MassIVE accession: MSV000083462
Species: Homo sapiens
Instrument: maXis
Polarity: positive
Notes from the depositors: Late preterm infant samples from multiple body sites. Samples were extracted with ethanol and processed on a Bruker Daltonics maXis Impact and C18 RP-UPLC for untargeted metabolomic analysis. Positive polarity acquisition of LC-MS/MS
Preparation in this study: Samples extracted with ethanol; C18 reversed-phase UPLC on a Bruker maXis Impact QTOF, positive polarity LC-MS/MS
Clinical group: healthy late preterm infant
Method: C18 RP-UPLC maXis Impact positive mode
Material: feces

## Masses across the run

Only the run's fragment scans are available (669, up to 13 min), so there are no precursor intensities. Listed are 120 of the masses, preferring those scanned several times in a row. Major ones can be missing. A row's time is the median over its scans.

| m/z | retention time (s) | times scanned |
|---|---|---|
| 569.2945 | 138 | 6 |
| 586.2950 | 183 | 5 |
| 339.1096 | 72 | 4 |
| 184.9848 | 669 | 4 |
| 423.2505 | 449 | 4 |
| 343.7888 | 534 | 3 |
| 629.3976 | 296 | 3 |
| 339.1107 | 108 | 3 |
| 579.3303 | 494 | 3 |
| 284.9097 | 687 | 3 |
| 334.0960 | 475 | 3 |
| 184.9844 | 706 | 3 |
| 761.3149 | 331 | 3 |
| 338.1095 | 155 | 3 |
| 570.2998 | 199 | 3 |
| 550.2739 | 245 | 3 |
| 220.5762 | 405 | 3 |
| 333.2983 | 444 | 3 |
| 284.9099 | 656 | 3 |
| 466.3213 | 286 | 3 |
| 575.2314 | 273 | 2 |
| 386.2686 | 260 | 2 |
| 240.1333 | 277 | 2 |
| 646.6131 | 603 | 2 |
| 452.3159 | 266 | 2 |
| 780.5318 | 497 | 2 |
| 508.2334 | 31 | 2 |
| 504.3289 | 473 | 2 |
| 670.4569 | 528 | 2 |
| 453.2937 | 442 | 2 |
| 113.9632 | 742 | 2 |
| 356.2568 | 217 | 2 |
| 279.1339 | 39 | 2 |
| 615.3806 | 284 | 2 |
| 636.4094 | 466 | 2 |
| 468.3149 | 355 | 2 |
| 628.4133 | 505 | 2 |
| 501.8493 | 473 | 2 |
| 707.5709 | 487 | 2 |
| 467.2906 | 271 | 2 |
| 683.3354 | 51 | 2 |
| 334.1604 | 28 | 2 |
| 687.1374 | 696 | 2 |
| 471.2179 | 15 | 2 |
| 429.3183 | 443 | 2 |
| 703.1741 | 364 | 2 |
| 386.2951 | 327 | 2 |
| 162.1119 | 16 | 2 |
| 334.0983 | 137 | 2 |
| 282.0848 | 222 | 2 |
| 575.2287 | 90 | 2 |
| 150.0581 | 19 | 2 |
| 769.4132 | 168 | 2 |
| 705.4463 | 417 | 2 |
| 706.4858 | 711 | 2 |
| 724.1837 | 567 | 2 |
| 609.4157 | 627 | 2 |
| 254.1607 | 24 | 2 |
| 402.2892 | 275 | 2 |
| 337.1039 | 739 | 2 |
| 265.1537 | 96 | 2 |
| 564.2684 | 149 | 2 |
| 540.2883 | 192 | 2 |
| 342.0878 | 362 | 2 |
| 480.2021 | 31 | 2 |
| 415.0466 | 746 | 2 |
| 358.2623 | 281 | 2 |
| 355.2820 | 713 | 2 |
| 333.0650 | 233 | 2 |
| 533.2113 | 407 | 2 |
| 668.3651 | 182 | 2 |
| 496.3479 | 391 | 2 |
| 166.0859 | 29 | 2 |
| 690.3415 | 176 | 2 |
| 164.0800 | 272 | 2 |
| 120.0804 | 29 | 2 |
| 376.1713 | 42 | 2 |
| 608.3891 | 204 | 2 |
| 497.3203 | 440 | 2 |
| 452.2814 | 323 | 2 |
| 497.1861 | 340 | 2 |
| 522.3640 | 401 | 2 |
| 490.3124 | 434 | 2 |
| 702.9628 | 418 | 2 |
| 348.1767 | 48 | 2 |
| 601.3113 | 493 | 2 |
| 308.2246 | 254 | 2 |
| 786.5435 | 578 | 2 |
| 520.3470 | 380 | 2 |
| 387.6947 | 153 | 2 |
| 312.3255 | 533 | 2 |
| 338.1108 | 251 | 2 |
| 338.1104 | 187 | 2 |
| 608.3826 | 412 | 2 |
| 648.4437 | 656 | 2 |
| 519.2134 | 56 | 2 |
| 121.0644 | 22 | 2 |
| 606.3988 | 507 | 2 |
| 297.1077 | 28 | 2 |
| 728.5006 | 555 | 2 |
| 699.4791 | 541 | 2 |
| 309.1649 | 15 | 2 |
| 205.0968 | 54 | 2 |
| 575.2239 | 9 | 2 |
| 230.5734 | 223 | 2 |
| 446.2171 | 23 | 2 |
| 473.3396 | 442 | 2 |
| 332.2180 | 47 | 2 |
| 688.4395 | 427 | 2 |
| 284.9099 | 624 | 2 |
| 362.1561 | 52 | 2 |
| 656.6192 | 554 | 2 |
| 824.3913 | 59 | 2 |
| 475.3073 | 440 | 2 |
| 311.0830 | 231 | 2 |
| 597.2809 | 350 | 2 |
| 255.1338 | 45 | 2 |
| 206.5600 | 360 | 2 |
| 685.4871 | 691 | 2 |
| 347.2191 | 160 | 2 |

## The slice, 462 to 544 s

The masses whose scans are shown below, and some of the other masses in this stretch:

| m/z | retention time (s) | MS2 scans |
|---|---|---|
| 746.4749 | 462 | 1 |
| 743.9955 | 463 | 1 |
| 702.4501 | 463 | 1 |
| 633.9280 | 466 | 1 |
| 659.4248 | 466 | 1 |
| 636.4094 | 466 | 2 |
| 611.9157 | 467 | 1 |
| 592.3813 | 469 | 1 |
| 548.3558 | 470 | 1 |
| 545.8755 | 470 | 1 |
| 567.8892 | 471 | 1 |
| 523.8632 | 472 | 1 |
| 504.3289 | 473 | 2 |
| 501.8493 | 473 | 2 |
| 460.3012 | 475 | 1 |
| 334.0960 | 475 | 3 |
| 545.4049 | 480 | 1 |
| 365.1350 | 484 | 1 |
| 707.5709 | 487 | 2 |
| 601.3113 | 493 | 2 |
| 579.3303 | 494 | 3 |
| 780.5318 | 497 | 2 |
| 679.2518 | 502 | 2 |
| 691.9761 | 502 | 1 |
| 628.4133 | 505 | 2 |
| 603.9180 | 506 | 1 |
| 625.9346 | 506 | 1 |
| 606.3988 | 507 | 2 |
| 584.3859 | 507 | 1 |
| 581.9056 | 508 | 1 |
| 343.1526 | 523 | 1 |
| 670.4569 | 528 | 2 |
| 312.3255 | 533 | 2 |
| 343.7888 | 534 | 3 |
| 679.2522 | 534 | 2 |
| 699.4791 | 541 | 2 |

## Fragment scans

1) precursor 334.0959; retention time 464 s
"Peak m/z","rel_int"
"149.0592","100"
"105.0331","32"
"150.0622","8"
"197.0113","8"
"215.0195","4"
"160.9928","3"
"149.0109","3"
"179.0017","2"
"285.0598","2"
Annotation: Unassigned.

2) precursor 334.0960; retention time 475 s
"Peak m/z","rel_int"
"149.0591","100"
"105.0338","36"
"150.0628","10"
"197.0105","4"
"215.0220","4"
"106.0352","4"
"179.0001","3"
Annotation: No annotation.

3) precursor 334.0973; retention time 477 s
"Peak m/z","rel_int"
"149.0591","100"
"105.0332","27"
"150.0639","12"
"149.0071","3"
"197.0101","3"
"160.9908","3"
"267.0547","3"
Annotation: Tentative formulas, best first: C11H21NNaO7S+ 0.13.

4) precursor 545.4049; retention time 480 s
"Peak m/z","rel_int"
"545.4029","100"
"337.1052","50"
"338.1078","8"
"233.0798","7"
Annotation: Best ion formula, uncertain: C28H58NaO8+. Another ion of the same compound would help confirm this.

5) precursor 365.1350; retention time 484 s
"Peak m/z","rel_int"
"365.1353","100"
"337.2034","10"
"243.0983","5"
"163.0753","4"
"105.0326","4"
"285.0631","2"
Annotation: Ion C20H22NaO5+, likely [M+Na]+ of C20H22O5; structure open. Class: Benzene and substituted derivatives.
Candidates for C20H22O5 [M+Na]+, with the chance of each: Di(propylene glycol) dibenzoate, CC(COCC(C)OC(=O)c1ccccc1)OC(=O)c1ccccc1, p=0.22; 2-(2-benzoyloxypropoxy)propyl benzoate, CC(COC(=O)c1ccccc1)OCC(C)OC(=O)c1ccccc1, p=0.18; 1-(1-benzoyloxypropoxy)propyl benzoate, CCC(OC(=O)c1ccccc1)OC(CC)OC(=O)c1ccccc1, p=0.07; 3-(3-benzoyloxypropoxy)propyl benzoate, O=C(OCCCOCCCOC(=O)c1ccccc1)c1ccccc1, p=0.03; not listed, p=0.50
Peak formulas, by exact mass: 163.0753 C10H11O2+; 365.1353 precursor

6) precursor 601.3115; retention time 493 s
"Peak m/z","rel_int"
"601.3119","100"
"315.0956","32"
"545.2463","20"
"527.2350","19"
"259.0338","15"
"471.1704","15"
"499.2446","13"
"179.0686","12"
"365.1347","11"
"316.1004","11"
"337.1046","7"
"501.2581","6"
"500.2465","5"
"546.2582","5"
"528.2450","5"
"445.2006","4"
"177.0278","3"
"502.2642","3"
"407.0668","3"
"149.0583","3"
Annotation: Ion C28H51NaO10P+, likely [M+Na]+ of C28H51O10P; structure open.
Peak formulas, by exact mass: 177.0278 C4H11NaO4P+; 471.1704 C20H33NaO9P+; 527.2350 C24H41NaO9P+ loss of C4H10O; 545.2463 C24H43NaO10P+ loss of C4H8; 601.3119 precursor

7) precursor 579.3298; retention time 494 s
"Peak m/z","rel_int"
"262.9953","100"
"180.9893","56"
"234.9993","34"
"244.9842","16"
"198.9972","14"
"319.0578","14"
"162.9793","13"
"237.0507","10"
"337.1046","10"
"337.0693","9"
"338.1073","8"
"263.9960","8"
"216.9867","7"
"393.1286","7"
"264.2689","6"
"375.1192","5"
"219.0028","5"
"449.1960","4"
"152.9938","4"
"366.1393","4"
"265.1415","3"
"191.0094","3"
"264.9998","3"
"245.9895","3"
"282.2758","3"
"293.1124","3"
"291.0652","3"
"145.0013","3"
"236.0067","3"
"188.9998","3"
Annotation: Elutes with scan 6, and the two masses fit one molecule, C28H51O10P, as [M+Na]+ there and [M+H]+ here. So this ion is probably C28H52O10P+.
Candidates for C28H51O10P [M+H]+, with the chance of each: CCCCOC(=O)CC(C(=O)OCCCC)P(=O)(OCCCC)C(CC(=O)OCCCC)C(=O)OCCCC (in silico), p=0.13; not listed, p=0.87
Peak formulas, by exact mass: 152.9938 C3H6O5P+; 162.9793 C4H4O5P+; 180.9893 C4H6O6P+; 216.9867 C7H6O6P+; 219.0028 C7H8O6P+; 237.0507 C8H14O6P+; 244.9842 C8H6O7P+; 337.0693 C12H18O9P+; 337.1046 C13H22O8P+; 393.1286 C16H26O9P+; 449.1960 C20H34O9P+

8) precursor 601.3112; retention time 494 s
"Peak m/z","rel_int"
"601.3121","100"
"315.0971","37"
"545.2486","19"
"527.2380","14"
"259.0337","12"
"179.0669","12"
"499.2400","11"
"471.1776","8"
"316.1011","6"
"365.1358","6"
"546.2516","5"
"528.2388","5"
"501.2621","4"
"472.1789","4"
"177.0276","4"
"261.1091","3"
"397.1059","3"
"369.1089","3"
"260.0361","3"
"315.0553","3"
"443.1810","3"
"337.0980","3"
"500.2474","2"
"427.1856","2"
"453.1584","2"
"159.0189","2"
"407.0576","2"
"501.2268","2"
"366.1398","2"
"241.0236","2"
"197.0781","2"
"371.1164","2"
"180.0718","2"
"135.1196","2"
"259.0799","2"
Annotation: Ion C28H51NaO10P+, likely [M+Na]+ of C28H51O10P; structure open.
Peak formulas, by exact mass: 177.0276 C4H11NaO4P+; 179.0669 C8H12NaO3+; 337.0980 C11H23NaO8P+; 369.1089 C15H23NaO7P+; 427.1856 C19H33NaO7P+; 443.1810 C19H33NaO8P+; 471.1776 C20H33NaO9P+; 501.2268 C22H39NaO9P+; 527.2380 C24H41NaO9P+ loss of C4H10O; 545.2486 C24H43NaO10P+ loss of C4H8; 601.3121 precursor

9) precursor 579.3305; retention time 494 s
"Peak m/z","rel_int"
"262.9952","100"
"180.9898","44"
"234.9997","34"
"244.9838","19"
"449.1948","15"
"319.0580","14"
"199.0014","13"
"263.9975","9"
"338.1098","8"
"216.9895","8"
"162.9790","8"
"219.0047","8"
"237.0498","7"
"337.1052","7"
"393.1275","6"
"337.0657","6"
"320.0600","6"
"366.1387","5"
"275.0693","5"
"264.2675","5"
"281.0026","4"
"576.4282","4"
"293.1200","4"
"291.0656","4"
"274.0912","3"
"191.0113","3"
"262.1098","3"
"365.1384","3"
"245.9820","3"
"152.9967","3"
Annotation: Appears at about the same time as scan 6, and the two masses fit one molecule, C28H51O10P, as [M+Na]+ there and [M+H]+ here. That would make the ion C28H52O10P+.
Candidates for C28H51O10P [M+H]+, with the chance of each: CCCCOC(=O)CC(C(=O)OCCCC)P(=O)(OCCCC)C(CC(=O)OCCCC)C(=O)OCCCC (in silico), p=0.13; not listed, p=0.87
Peak formulas, by exact mass: 162.9790 C4H4O5P+; 180.9898 C4H6O6P+; 216.9895 C7H6O6P+; 237.0498 C8H14O6P+; 244.9838 C8H6O7P+; 337.0657 C12H18O9P+; 337.1052 C13H22O8P+; 393.1275 C16H26O9P+; 449.1948 C20H34O9P+

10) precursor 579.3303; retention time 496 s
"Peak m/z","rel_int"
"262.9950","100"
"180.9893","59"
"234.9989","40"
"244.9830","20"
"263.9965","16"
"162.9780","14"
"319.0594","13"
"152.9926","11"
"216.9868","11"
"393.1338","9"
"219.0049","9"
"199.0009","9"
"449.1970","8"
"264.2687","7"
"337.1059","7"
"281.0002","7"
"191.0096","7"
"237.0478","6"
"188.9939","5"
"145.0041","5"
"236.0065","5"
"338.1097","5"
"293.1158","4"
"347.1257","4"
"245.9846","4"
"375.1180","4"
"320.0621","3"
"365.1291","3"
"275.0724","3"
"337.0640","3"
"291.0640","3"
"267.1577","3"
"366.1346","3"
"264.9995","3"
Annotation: Elutes with scan 6, and together they fit one molecule, C28H51O10P, as [M+Na]+ there and [M+H]+ here. So this ion is probably C28H52O10P+.
Candidates for C28H51O10P [M+H]+, with the chance of each: CCCCOC(=O)CC(C(=O)OCCCC)P(=O)(OCCCC)C(CC(=O)OCCCC)C(=O)OCCCC (in silico), p=0.13; not listed, p=0.87
Peak formulas, by exact mass: 145.0041 C5H6O3P+; 152.9926 C3H6O5P+; 162.9780 C4H4O5P+; 180.9893 C4H6O6P+; 188.9939 C6H6O5P+; 191.0096 C6H8O5P+; 216.9868 C7H6O6P+; 234.9989 C7H8O7P+; 244.9830 C8H6O7P+; 337.1059 C13H22O8P+; 393.1338 C16H26O9P+; 449.1970 C20H34O9P+

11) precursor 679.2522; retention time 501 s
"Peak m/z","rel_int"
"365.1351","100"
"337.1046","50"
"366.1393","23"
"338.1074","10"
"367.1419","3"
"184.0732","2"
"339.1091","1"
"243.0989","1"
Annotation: Tentative formulas, best first: C40H39O10+ 0.12.

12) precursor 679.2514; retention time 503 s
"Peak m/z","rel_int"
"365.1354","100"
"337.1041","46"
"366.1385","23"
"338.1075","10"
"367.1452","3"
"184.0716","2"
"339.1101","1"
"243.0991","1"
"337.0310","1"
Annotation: Tentative formulas, best first: C40H39O10+ 0.14.

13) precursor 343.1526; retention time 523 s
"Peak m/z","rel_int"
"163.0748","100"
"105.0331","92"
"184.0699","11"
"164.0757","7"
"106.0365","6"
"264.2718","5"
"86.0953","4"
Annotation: Tentatively Di(propylene glycol) dibenzoate, CC(COCC(C)OC(=O)c1ccccc1)OC(=O)c1ccccc1 (C20H22O5, [M+H]+). Class: Benzene and substituted derivatives.
Candidates for C20H22O5 [M+H]+, with the chance of each: Di(propylene glycol) dibenzoate, CC(COCC(C)OC(=O)c1ccccc1)OC(=O)c1ccccc1, p=0.60; 2-(2-benzoyloxypropoxy)propyl benzoate, CC(COC(=O)c1ccccc1)OCC(C)OC(=O)c1ccccc1, p=0.11; 3-(3-benzoyloxypropoxy)propyl benzoate, O=C(OCCCOCCCOC(=O)c1ccccc1)c1ccccc1, p=0.10; 2-(1-benzoyloxypropan-2-yloxy)propyl benzoate, CC(COC(=O)c1ccccc1)OC(C)COC(=O)c1ccccc1, p=0.09; not listed, p=0.10
Peak formulas, by exact mass: 105.0331 C7H5O+; 163.0748 C10H11O2+

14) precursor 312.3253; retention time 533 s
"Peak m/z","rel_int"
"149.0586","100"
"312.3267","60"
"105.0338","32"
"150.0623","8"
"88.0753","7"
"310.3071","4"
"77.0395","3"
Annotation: The ion is C20H42NO+. This scan alone may not settle the call.

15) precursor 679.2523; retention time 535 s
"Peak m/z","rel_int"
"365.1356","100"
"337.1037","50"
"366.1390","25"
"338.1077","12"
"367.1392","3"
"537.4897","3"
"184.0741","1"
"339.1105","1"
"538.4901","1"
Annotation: Tentative formulas, best first: C40H39O10+ 0.14.

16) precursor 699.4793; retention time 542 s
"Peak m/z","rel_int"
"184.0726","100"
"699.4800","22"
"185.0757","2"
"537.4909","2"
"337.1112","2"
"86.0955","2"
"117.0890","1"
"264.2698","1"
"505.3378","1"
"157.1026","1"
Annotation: A weak lead: PC 30:4, C38H68NO8P, [M+H]+. What was isolated is the M+1 isotope of that ion.

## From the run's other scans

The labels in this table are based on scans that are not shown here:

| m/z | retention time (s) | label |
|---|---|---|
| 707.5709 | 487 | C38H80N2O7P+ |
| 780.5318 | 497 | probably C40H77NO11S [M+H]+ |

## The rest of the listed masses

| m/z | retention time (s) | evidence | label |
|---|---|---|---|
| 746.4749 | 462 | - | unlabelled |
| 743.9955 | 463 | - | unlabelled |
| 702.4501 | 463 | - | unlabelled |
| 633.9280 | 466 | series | likely an ethoxylated polymer, in a series 44.026 Da apart in neutral mass |
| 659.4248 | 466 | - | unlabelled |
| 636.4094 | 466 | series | likely an ethoxylated polymer, in a series 44.026 Da apart in neutral mass |
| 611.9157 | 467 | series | likely an ethoxylated polymer, in a series 44.026 Da apart in neutral mass |
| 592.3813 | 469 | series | likely an ethoxylated polymer, in a series 44.026 Da apart in neutral mass |
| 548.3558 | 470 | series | likely an ethoxylated polymer, in a series 44.026 Da apart in neutral mass |
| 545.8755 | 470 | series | likely an ethoxylated polymer, in a series 44.026 Da apart in neutral mass |
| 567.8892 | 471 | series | likely an ethoxylated polymer, in a series 44.026 Da apart in neutral mass |
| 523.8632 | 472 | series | likely an ethoxylated polymer, in a series 44.026 Da apart in neutral mass |
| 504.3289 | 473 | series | likely an ethoxylated polymer, in a series 44.026 Da apart in neutral mass |
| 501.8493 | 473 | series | likely an ethoxylated polymer, in a series 44.026 Da apart in neutral mass |
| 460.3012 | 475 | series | likely an ethoxylated polymer, in a series 44.026 Da apart in neutral mass |
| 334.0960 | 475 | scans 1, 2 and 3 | unlabelled |
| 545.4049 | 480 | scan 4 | tentatively C28H58NaO8+ |
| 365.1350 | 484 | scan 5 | probably C20H22O5 [M+Na]+ |
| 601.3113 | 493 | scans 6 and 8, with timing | probably [M+Na]+ of the molecule that gives 579.3303 (C28H51O10P) |
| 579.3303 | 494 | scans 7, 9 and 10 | probably C28H51O10P [M+H]+ |
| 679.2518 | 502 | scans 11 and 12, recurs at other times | unlabelled (perhaps background, or a peak's tail) |
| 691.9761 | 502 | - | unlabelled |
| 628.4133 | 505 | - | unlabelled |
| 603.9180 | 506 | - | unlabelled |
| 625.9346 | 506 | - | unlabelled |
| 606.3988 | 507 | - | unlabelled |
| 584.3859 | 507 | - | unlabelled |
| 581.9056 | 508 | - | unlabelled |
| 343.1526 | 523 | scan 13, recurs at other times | tentatively Di(propylene glycol) dibenzoate, C20H22O5 [M+H]+, usually a lab contaminant (perhaps background, or a peak's tail) |
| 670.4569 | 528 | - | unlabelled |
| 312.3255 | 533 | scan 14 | probably C20H42NO+ |
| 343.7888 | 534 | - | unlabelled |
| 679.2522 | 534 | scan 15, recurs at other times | unlabelled (perhaps background, or a peak's tail) |
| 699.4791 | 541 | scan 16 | perhaps an isotope peak of C38H69NO8P+ |

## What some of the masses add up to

- At 494 s, 2 masses probably come from one molecule, C28H51O10P: 579.3303 [M+H]+ and 601.3113 [M+Na]+.